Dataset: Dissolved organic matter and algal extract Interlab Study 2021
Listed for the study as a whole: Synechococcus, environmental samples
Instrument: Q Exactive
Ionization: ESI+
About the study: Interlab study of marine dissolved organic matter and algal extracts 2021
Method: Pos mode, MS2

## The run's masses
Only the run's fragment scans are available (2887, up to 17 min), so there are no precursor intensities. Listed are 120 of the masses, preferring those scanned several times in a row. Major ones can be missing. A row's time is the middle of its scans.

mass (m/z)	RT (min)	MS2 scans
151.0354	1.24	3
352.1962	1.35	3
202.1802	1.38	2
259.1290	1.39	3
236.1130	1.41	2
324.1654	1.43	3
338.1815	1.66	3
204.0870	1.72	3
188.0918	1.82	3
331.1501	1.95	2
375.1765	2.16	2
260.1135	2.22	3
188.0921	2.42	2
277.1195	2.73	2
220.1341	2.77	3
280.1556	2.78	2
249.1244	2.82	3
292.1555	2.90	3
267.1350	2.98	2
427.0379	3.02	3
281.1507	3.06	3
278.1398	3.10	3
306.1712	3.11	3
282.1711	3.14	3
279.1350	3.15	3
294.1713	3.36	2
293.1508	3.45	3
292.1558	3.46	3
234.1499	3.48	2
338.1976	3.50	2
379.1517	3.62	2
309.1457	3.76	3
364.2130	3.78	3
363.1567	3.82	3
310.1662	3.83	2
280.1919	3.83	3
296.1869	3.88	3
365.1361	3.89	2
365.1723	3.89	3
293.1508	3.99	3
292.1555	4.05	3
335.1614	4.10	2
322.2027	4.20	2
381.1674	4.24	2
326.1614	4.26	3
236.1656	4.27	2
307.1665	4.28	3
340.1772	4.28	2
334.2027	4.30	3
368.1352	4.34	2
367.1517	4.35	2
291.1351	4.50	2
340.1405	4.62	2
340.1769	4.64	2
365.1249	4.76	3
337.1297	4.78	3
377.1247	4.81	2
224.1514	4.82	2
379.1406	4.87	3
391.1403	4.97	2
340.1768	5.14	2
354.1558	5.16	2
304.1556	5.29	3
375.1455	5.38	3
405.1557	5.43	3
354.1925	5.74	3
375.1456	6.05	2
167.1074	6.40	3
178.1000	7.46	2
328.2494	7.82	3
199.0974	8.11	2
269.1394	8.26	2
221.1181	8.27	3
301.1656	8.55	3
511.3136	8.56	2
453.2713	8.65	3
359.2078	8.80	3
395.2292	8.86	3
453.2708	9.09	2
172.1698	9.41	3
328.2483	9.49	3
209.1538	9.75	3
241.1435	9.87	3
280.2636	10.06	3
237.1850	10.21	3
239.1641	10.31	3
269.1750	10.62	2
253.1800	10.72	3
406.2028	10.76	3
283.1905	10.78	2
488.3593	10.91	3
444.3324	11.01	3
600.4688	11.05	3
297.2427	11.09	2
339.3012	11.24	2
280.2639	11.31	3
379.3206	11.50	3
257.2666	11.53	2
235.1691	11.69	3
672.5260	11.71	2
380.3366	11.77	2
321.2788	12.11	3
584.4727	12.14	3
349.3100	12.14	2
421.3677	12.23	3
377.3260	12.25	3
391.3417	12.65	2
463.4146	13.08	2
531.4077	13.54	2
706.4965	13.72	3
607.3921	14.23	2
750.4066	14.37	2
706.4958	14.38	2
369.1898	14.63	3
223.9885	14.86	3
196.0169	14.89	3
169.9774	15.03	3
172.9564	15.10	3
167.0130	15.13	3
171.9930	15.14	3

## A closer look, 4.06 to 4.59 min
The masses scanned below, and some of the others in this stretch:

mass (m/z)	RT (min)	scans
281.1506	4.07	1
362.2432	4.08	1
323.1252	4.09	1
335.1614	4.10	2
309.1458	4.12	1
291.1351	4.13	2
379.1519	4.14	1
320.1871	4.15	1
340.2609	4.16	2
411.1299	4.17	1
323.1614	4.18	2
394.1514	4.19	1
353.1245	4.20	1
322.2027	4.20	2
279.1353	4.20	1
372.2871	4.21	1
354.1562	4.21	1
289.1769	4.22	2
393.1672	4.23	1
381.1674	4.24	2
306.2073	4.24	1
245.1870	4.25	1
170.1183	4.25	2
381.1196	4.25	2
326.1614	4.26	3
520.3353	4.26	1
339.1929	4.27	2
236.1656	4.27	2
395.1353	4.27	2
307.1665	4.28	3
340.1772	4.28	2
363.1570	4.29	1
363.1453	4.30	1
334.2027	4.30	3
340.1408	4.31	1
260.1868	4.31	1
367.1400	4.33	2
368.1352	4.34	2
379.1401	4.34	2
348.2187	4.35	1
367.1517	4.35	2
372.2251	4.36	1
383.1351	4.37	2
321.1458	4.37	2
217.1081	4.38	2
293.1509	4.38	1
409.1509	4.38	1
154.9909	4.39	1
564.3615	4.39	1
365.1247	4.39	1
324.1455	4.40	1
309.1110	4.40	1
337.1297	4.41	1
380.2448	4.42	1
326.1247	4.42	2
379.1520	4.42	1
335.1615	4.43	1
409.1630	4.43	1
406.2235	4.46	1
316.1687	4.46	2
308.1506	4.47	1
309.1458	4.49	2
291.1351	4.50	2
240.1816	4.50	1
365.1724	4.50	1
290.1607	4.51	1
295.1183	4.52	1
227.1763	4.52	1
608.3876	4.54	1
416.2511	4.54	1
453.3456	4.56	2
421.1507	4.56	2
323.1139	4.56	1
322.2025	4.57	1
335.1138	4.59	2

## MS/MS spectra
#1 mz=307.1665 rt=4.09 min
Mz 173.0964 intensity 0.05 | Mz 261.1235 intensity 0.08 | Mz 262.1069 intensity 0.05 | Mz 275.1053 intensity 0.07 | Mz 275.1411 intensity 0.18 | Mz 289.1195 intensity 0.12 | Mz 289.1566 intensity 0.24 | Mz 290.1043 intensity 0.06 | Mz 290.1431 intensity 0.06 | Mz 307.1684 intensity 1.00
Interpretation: Ion formula probably C16H23N2O4+.
Annotated peaks:
173.0964 = C12H13O+
261.1235 = C14H17N2O3+ loss of C2H6O
262.1069 = C14H16NO4+ loss of C2H7N
275.1411 = C15H19N2O3+ loss of CH4O
289.1566 = C16H21N2O3+ loss of H2O
290.1431 = C16H20NO4+ loss of NH3
307.1684 = precursor

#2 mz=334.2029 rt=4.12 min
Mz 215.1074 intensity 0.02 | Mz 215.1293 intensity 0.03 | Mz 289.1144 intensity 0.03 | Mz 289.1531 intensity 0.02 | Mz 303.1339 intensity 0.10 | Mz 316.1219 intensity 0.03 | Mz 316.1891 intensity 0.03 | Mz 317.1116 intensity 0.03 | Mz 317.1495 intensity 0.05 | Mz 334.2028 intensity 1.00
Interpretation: The ion is C19H28NO4+. This scan alone may not settle the call.

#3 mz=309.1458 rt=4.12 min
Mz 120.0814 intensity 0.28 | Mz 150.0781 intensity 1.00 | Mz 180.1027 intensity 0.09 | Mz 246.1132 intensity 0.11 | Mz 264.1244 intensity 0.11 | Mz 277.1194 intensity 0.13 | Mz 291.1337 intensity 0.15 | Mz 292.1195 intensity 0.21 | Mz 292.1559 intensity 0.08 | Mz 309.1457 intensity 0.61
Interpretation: Ion formula probably C15H21N2O5+.
Annotated peaks:
120.0814 = C8H10N+
150.0781 = C5H12NO4+
180.1027 = C10H14NO2+
246.1132 = C14H16NO3+ loss of CH5NO2
264.1244 = C14H18NO4+ loss of CH3NO
277.1194 = C14H17N2O4+ loss of CH4O
291.1337 = C15H19N2O4+ loss of H2O
292.1195 = C15H18NO5+ loss of NH3
309.1457 = precursor
Ranked candidates for C15H20N2O5 [M+H]+:
0.10 NC(Cc1ccccc1)C(=O)NC(CCCC(=O)O)C(=O)O (in silico)
0.90 none of these

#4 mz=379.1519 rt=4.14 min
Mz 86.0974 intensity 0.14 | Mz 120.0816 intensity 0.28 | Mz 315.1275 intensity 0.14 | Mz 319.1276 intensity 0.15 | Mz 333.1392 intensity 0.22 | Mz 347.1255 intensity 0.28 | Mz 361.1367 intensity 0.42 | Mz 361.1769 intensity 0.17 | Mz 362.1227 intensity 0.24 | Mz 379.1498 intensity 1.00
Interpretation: Losses from the precursor: NH3 to 362.1227, CH4O to 347.1255. Formula candidates: C18H23N2O7+, score 0.87. The first would be C18H22N2O7 as [M+H]+. Under C18H23N2O7+: assigned product ions: 362.1227 C18H20NO7+, 361.1367 C18H21N2O6+, 347.1255 C17H19N2O6+, 319.1276 C16H19N2O5+, 120.0816 C8H10N+, 86.0974 C5H12N+. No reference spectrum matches.

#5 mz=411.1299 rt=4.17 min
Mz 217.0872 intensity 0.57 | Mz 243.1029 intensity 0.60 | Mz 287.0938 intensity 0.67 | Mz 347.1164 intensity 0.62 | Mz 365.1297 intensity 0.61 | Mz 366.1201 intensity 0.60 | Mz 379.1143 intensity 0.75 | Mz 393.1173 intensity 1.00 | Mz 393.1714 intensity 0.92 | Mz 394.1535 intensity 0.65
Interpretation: Ion formula probably C19H23O10+. The call may need more than this one scan.
Annotated peaks:
217.0872 = C13H13O3+
243.1029 = C15H15O3+
287.0938 = C16H15O5+
347.1164 = C18H19O7+ loss of CH2O2 + H2O
393.1173 = C19H21O9+ loss of H2O

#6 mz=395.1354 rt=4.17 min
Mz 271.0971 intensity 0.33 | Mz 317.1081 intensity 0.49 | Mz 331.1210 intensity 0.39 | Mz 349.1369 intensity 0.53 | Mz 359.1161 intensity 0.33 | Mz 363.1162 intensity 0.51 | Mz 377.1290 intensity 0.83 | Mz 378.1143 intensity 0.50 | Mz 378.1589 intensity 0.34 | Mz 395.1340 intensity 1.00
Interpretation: Ion C19H23O9+, likely [M+H]+ of C19H22O9; structure open. This scan alone may not settle the call.
Annotated peaks:
271.0971 = C16H15O4+
331.1210 = C18H19O6+ loss of CH2O2 + H2O
359.1161 = C19H19O7+ loss of 2 H2O
377.1290 = C19H21O8+ loss of H2O
395.1340 = precursor

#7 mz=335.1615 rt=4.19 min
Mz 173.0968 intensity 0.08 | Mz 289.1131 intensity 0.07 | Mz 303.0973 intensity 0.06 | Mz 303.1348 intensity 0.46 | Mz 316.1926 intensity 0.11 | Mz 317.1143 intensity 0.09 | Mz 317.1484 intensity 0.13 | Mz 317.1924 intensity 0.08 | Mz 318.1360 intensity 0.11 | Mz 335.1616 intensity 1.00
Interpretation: The ion is C17H23N2O5+.
Annotated peaks:
173.0968 = C12H13O+
303.1348 = C16H19N2O4+ loss of CH4O
317.1484 = C17H21N2O4+ loss of H2O
318.1360 = C17H20NO5+ loss of NH3
335.1616 = precursor

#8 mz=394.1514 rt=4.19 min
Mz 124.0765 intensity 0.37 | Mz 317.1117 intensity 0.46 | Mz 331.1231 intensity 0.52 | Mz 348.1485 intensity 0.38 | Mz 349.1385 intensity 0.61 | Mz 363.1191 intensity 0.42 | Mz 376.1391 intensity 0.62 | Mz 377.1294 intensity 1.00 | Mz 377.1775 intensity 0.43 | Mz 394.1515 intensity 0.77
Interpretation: Ion formula probably C19H24NO8+.
Annotated peaks:
124.0765 = C7H10NO+
348.1485 = C18H22NO6+ loss of CH2O2
376.1391 = C19H22NO7+ loss of H2O
394.1515 = precursor

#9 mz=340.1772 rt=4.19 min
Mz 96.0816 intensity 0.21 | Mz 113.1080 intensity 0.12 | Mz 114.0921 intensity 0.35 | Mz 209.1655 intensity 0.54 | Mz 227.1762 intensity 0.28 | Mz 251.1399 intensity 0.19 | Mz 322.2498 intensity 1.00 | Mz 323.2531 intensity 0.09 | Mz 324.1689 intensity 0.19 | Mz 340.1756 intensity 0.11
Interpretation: Ion formula probably C17H26NO6+. This scan alone may not settle the call.

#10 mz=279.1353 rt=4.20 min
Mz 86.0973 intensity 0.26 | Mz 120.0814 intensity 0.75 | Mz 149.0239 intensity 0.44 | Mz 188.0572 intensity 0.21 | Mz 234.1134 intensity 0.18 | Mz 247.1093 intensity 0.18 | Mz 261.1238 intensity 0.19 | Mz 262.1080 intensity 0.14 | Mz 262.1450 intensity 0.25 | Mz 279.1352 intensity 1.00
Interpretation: Ion formula probably C14H19N2O4+. This scan alone may not settle the call.
Annotated peaks:
86.0973 = C5H12N+
120.0814 = C8H10N+
149.0239 = C8H5O3+
234.1134 = C13H16NO3+ loss of CH3NO
247.1093 = C13H15N2O3+ loss of CH4O
261.1238 = C14H17N2O3+ loss of H2O
262.1080 = C14H16NO4+ loss of NH3
279.1352 = precursor

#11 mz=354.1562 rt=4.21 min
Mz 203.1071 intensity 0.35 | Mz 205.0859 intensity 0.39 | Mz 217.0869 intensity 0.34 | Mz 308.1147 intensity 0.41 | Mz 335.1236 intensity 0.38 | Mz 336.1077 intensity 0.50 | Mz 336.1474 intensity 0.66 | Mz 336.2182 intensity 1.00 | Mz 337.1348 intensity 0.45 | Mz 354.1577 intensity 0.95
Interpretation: Likely calcium adduct ion: CaC14H29NO5Na+.

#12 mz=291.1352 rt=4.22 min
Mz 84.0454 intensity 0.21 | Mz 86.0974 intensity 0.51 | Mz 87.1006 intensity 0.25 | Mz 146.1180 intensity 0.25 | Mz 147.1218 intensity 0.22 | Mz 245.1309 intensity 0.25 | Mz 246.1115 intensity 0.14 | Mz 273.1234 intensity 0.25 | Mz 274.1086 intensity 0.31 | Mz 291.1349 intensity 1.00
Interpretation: Ion formula probably C15H19N2O4+.
Annotated peaks:
84.0454 = C4H6NO+
86.0974 = C5H12N+
245.1309 = C14H17N2O2+ loss of CH2O2
246.1115 = C14H16NO3+ loss of CH3NO
273.1234 = C15H17N2O3+ loss of H2O
274.1086 = C15H16NO4+ loss of NH3
291.1349 = precursor

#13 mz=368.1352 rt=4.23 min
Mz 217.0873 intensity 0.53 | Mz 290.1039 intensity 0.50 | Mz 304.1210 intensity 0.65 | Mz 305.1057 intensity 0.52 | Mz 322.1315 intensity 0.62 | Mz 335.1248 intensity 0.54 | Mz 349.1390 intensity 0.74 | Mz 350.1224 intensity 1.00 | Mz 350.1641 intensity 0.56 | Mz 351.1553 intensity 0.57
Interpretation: Ion formula probably C17H22NO8+.
Annotated peaks:
217.0873 = C13H13O3+
290.1039 = C15H16NO5+ loss of C2H6O3
304.1210 = C16H18NO5+ loss of CH2O2 + H2O
305.1057 = C16H17O6+ loss of CH5NO2
322.1315 = C16H20NO6+ loss of CH2O2
350.1224 = C17H20NO7+ loss of H2O

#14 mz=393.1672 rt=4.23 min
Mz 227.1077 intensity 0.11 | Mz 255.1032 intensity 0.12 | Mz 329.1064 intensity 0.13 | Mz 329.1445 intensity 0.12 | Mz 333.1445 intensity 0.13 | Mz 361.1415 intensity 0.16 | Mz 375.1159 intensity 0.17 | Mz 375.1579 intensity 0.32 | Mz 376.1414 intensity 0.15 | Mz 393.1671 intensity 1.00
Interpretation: Ion formula probably C19H25N2O7+. This scan alone may not settle the call.
Annotated peaks:
227.1077 = C15H15O2+
255.1032 = C16H15O3+
329.1064 = C18H17O6+
333.1445 = C17H21N2O5+ loss of C2H4O2
361.1415 = C18H21N2O6+ loss of CH4O
375.1579 = C19H23N2O6+ loss of H2O
376.1414 = C19H22NO7+ loss of NH3
393.1671 = precursor

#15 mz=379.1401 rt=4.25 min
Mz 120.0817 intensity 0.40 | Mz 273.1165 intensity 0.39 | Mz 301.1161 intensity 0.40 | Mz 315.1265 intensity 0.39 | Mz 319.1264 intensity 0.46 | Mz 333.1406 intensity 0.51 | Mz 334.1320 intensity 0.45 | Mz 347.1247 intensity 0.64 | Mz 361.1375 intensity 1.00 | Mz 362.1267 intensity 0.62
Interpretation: Losses from the precursor: CH2O2 + H2O to 315.1265. No formula scored well. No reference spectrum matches.

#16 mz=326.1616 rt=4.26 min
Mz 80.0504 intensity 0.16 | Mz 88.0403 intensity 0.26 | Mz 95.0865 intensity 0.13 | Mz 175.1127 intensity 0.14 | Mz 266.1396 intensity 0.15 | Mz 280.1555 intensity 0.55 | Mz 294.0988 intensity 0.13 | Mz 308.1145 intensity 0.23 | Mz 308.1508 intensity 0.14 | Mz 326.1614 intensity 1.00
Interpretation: Ion C16H24NO6+, likely [M+H]+ of C16H23NO6; structure open.
Annotated peaks:
80.0504 = C5H6N+
88.0403 = C3H6NO2+
95.0865 = C7H11+
175.1127 = C12H15O+
266.1396 = C14H20NO4+ loss of C2H4O2
280.1555 = C15H22NO4+ loss of CH2O2
308.1508 = C16H22NO5+ loss of H2O
326.1614 = precursor
Ranked candidates for C16H23NO6 [M+H]+:
0.09 COC(=O)CC1C(C(C)=CC=CC(C)C(=O)O)CNC1C(=O)O (in silico)
0.06 CC(=CC=CC(C)(C)C(=O)O)C1CNC(C(=O)O)C1CC(=O)O
0.03 COC(=O)C(C)C=CC=C(C)C1CNC(C(=O)O)C1CC(=O)O (in silico)
0.82 none of these

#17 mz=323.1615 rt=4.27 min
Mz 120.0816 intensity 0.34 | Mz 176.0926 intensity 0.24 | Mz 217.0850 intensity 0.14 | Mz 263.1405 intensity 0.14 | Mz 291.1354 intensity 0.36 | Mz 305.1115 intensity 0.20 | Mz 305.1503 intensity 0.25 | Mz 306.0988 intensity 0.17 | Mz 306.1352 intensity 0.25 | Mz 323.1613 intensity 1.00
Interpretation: Ion C16H23N2O5+, likely [M+H]+ of C16H22N2O5; structure open.
Annotated peaks:
120.0816 = C8H10N+
176.0926 = C7H14NO4+
263.1405 = C14H19N2O3+ loss of C2H4O2
291.1354 = C15H19N2O4+ loss of CH4O
305.1503 = C16H21N2O4+ loss of H2O
306.1352 = C16H20NO5+ loss of NH3
323.1613 = precursor

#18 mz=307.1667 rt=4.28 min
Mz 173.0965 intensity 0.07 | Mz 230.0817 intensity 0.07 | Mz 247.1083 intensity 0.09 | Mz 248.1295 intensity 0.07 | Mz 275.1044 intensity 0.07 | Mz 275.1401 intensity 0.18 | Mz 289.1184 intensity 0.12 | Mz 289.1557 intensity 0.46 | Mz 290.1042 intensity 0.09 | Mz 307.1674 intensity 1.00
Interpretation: The ion is C16H23N2O4+.
Annotated peaks:
173.0965 = C12H13O+
230.0817 = C13H12NO3+
247.1083 = C13H15N2O3+ loss of C3H8O
248.1295 = C14H18NO3+ loss of C2H5NO
275.1401 = C15H19N2O3+ loss of CH4O
289.1557 = C16H21N2O3+ loss of H2O
307.1674 = precursor

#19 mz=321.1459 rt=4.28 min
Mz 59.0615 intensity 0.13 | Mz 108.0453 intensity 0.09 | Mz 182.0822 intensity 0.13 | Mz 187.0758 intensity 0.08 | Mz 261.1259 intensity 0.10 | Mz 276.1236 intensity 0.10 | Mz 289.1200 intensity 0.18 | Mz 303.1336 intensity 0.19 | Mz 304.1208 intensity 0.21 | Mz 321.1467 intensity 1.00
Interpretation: Ion formula probably C16H21N2O5+. This scan alone may not settle the call.
Annotated peaks:
59.0615 = C2H7N2+
108.0453 = C6H6NO+
182.0822 = C9H12NO3+
187.0758 = C12H11O2+
261.1259 = C14H17N2O3+ loss of C2H4O2
276.1236 = C15H18NO4+ loss of CH3NO
289.1200 = C15H17N2O4+ loss of CH4O
303.1336 = C16H19N2O4+ loss of H2O
304.1208 = C16H18NO5+ loss of NH3
321.1467 = precursor

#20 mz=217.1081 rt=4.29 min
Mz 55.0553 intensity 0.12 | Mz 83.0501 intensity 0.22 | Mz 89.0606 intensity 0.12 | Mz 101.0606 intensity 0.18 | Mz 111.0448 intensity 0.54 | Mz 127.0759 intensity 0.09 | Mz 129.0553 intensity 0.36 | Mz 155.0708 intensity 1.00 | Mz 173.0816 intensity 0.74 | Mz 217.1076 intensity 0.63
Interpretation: Tentatively Lactone G (AA-DEG), O=C1CCCCC(=O)OCCOCCO1 or a related isomer (C10H16O5, [M+H]+).
Annotated peaks:
55.0553 = C4H7+
83.0501 = C5H7O+
89.0606 = C4H9O2+
101.0606 = C5H9O2+
111.0448 = C6H7O2+
127.0759 = C7H11O2+ loss of C3H6O3
129.0553 = C6H9O3+ loss of C4H8O2
155.0708 = C8H11O3+ loss of C2H6O2
173.0816 = C8H13O4+ loss of C2H4O
217.1076 = precursor
Ranked candidates for C10H16O5 [M+H]+:
0.36 Lactone G (AA-DEG), O=C1CCCCC(=O)OCCOCCO1
0.64 none of these

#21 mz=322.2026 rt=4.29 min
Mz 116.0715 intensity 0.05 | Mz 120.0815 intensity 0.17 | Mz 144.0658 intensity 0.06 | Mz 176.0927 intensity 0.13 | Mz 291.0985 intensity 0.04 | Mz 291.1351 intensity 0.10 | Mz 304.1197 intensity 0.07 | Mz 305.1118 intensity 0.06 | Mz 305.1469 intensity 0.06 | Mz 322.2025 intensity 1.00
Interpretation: Ion formula probably C18H28NO4+.
Annotated peaks:
116.0715 = C5H10NO2+
120.0815 = C8H10N+
144.0658 = C6H10NO3+
176.0927 = C7H14NO4+
322.2025 = precursor

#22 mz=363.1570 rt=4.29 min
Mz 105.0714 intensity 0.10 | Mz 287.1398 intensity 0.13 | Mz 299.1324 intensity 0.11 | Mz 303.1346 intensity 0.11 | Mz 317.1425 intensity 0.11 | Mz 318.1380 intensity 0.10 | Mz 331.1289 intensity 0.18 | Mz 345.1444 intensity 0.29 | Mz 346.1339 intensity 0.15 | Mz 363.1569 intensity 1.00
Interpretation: Ion formula probably C18H23N2O6+. This scan alone may not settle the call.
Annotated peaks:
105.0714 = C8H9+
287.1398 = C16H19N2O3+ loss of C2H4O3
303.1346 = C16H19N2O4+ loss of C2H4O2
318.1380 = C17H20NO5+ loss of CH3NO
331.1289 = C17H19N2O5+ loss of CH4O
345.1444 = C18H21N2O5+ loss of H2O
346.1339 = C18H20NO6+ loss of NH3
363.1569 = precursor

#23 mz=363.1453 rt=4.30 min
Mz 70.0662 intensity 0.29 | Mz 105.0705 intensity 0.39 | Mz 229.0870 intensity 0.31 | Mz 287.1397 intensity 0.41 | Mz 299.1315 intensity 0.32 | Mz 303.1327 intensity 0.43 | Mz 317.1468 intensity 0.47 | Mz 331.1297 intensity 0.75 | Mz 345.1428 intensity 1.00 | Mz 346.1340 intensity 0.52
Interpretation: Losses from the precursor: CH2O2 + H2O to 299.1315. Fragments with one fitting formula: 70.0662 C4H8N+. No formula scored well. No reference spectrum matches.

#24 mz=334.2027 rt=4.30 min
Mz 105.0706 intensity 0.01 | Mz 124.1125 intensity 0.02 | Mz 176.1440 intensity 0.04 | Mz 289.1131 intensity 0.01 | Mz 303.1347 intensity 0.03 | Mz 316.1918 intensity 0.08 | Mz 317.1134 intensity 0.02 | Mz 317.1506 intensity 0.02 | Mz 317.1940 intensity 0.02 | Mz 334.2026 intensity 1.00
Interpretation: Ion formula probably C19H28NO4+.
Annotated peaks:
105.0706 = C8H9+
124.1125 = C8H14N+
176.1440 = C12H18N+
316.1918 = C19H26NO3+ loss of H2O
334.2026 = precursor

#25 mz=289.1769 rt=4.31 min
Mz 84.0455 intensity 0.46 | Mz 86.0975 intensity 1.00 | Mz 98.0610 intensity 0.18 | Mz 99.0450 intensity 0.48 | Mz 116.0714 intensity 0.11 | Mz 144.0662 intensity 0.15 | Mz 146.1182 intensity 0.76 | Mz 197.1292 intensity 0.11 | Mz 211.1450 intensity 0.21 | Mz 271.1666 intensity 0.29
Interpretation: Ion C13H25N2O5+, likely [M+H]+ of C13H24N2O5; structure open.
Annotated peaks:
84.0455 = C4H6NO+
86.0975 = C5H12N+
98.0610 = C5H8NO+
99.0450 = C5H7O2+
116.0714 = C5H10NO2+
144.0662 = C6H10NO3+
146.1182 = C7H16NO2+
197.1292 = C10H17N2O2+ loss of C3H8O3
211.1450 = C11H19N2O2+ loss of C2H6O3
271.1666 = C13H23N2O4+ loss of H2O

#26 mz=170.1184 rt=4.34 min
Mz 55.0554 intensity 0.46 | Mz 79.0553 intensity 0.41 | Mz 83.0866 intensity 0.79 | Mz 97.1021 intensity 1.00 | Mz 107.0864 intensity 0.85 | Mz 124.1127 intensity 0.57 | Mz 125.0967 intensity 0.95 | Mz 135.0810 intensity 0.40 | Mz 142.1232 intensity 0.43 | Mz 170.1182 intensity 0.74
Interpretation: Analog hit: Azelaic acid | O=C(O)CCCCCCCC(=O)O | [M+H-H2O]+ | delta -0.9840 | +HN -O. Ion formula C9H16NO2+. The scaffold is a hypothesis.
Annotated peaks:
55.0554 = C4H7+
79.0553 = C6H7+ loss of C3H9NO2
83.0866 = C6H11+ loss of C3H5NO2
97.1021 = C7H13+ loss of C2H3NO2
107.0864 = C8H11+ loss of CH5NO2
124.1127 = C8H14N+ loss of CH2O2
125.0967 = C8H13O+ loss of CH3NO
135.0810 = C9H11O+ loss of H2O + NH3
170.1182 = precursor

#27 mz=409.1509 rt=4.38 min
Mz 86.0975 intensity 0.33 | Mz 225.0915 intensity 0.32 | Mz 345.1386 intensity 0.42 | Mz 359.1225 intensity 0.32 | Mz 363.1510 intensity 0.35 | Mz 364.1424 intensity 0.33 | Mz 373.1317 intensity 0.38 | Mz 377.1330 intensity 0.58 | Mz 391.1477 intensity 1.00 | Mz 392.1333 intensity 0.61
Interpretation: Losses from the precursor: 2 H2O to 373.1317. Fragments with one fitting formula: 86.0975 C5H12N+. No formula scored well. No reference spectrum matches.

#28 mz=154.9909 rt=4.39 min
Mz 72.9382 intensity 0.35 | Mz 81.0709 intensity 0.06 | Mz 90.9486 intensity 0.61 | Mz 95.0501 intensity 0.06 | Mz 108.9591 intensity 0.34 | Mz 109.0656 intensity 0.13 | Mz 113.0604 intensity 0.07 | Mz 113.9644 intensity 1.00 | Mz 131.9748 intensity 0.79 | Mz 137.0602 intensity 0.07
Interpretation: Reads as inorganic or metal-containing ion.

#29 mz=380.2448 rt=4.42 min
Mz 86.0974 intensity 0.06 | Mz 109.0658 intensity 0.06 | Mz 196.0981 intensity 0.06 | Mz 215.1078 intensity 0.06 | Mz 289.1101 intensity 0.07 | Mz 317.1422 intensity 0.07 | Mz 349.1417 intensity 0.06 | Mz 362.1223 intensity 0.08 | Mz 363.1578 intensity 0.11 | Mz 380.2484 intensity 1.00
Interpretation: Ion formula probably C21H34NO5+. This scan alone may not settle the call.

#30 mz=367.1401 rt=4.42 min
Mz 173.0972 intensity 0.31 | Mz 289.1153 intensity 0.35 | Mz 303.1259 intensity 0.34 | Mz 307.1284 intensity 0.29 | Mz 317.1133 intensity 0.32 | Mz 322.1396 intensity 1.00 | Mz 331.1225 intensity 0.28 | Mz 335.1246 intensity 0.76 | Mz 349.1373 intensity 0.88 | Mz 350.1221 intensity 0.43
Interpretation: The ion is C18H23O8+. May be an in-source fragment.
Annotated peaks:
173.0972 = C12H13O+
303.1259 = C17H19O5+ loss of CH2O2 + H2O
331.1225 = C18H19O6+ loss of 2 H2O

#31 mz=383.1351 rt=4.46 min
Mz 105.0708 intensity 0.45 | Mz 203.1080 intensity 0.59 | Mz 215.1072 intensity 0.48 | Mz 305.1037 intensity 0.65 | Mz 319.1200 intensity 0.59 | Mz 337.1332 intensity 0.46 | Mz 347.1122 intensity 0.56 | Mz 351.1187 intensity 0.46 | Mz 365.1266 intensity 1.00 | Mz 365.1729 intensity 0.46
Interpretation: Ion C18H23O9+, likely [M+H]+ of C18H22O9; structure open.
Annotated peaks:
105.0708 = C8H9+
203.1080 = C13H15O2+
215.1072 = C14H15O2+
305.1037 = C16H17O6+ loss of C2H6O3
319.1200 = C17H19O6+ loss of CH2O2 + H2O
337.1332 = C17H21O7+ loss of CH2O2
347.1122 = C18H19O7+ loss of 2 H2O
365.1266 = C18H21O8+ loss of H2O

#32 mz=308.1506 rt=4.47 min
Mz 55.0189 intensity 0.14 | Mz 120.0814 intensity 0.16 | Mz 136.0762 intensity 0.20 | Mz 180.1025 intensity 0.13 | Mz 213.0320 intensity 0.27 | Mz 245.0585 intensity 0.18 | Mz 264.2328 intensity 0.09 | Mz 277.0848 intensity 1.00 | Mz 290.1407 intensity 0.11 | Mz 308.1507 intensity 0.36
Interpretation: The ion is C16H22NO5+. This scan alone may not settle the call.

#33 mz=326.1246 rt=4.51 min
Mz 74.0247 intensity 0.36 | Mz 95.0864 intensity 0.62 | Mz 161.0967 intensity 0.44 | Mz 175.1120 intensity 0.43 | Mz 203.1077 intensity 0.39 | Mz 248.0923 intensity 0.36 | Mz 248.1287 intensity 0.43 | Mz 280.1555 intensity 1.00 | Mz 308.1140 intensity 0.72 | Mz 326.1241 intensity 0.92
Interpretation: Ion formula probably C15H20NO7+.
Annotated peaks:
74.0247 = C2H4NO2+
95.0864 = C7H11+
161.0967 = C11H13O+
175.1120 = C12H15O+
203.1077 = C13H15O2+
248.0923 = C13H14NO4+ loss of C2H6O3
248.1287 = C14H18NO3+ loss of CH2O4
308.1140 = C15H18NO6+ loss of H2O
326.1241 = precursor

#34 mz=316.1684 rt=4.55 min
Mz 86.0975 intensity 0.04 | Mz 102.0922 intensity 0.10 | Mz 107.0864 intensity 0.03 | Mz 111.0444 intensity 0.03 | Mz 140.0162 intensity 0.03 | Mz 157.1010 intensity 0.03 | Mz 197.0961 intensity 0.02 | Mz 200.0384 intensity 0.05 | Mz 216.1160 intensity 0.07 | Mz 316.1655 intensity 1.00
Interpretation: Fragments with one fitting formula: 86.0975 C5H12N+. No formula scored well. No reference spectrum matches.

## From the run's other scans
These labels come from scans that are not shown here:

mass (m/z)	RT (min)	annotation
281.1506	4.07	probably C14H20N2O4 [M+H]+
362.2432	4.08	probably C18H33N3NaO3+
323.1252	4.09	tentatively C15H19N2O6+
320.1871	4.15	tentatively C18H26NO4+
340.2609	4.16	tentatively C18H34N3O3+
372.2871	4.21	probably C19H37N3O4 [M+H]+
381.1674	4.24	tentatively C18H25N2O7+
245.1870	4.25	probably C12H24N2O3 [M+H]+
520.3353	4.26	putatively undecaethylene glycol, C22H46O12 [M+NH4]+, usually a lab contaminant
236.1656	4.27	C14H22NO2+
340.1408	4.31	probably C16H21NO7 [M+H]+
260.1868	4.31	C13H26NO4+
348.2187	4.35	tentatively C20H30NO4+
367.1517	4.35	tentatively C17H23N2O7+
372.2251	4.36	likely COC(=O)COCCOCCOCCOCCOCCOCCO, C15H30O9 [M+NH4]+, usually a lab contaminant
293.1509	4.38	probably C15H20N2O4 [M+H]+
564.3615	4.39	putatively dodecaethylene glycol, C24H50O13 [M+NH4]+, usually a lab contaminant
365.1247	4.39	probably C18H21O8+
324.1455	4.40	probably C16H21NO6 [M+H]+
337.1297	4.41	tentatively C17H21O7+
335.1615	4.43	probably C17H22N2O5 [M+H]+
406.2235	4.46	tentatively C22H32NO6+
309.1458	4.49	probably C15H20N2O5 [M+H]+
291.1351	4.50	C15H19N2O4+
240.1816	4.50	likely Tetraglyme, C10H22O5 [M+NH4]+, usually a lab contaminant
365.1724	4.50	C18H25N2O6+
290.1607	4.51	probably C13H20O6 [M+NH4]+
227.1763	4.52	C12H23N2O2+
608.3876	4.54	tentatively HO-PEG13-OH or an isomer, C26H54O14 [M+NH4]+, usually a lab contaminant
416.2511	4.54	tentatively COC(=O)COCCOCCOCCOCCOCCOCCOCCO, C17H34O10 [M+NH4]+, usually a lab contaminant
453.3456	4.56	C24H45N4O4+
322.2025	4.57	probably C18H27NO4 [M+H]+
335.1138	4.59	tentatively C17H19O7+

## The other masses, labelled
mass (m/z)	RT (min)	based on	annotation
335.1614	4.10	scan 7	C17H23N2O5+
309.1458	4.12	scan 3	tentatively C15H21N2O5+
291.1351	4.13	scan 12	tentatively C15H19N2O4+
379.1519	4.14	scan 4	not assigned
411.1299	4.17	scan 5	tentatively C19H23O10+
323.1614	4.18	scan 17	probably C16H22N2O5 [M+H]+
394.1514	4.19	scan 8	tentatively C19H24NO8+
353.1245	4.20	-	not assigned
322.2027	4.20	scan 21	tentatively C18H28NO4+
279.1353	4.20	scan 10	tentatively C14H19N2O4+
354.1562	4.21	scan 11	probably a calcium adduct ion
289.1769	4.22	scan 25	probably C13H24N2O5 [M+H]+
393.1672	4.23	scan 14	tentatively C19H25N2O7+
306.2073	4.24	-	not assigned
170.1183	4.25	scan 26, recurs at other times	C9H16NO2+ (perhaps background, or a peak's tail)
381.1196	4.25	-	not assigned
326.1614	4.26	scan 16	probably C16H23NO6 [M+H]+
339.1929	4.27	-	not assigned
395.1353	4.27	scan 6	probably C19H22O9 [M+H]+
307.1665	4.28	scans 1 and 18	tentatively C16H23N2O4+
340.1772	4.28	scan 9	tentatively C17H26NO6+
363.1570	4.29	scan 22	tentatively C18H23N2O6+
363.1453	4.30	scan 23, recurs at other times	not assigned (perhaps background, or a peak's tail)
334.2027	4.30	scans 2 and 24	probably C19H28NO4+
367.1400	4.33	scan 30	C18H23O8+
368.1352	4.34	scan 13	tentatively C17H22NO8+
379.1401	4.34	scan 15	not assigned
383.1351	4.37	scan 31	probably C18H22O9 [M+H]+
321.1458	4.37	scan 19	tentatively C16H21N2O5+
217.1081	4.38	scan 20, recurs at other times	tentatively Lactone G (AA-DEG) or an isomer, C10H16O5 [M+H]+, usually a lab contaminant (perhaps background, or a peak's tail)
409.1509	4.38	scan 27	not assigned
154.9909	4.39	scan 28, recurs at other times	probably an inorganic or metal-containing ion (perhaps background, or a peak's tail)
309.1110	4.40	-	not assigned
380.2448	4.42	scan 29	tentatively C21H34NO5+
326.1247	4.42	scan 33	tentatively C15H20NO7+
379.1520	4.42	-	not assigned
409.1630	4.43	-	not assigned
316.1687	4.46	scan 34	not assigned
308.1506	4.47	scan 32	probably C16H22NO5+
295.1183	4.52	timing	probably [M+Na]+ of the molecule that gives 290.1607 (C13H20O6)
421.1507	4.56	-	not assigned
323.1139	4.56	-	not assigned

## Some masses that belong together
- At 4.51 min, 2 masses probably come from one molecule, C13H20O6: 290.1607 [M+NH4]+ and 295.1183 [M+Na]+.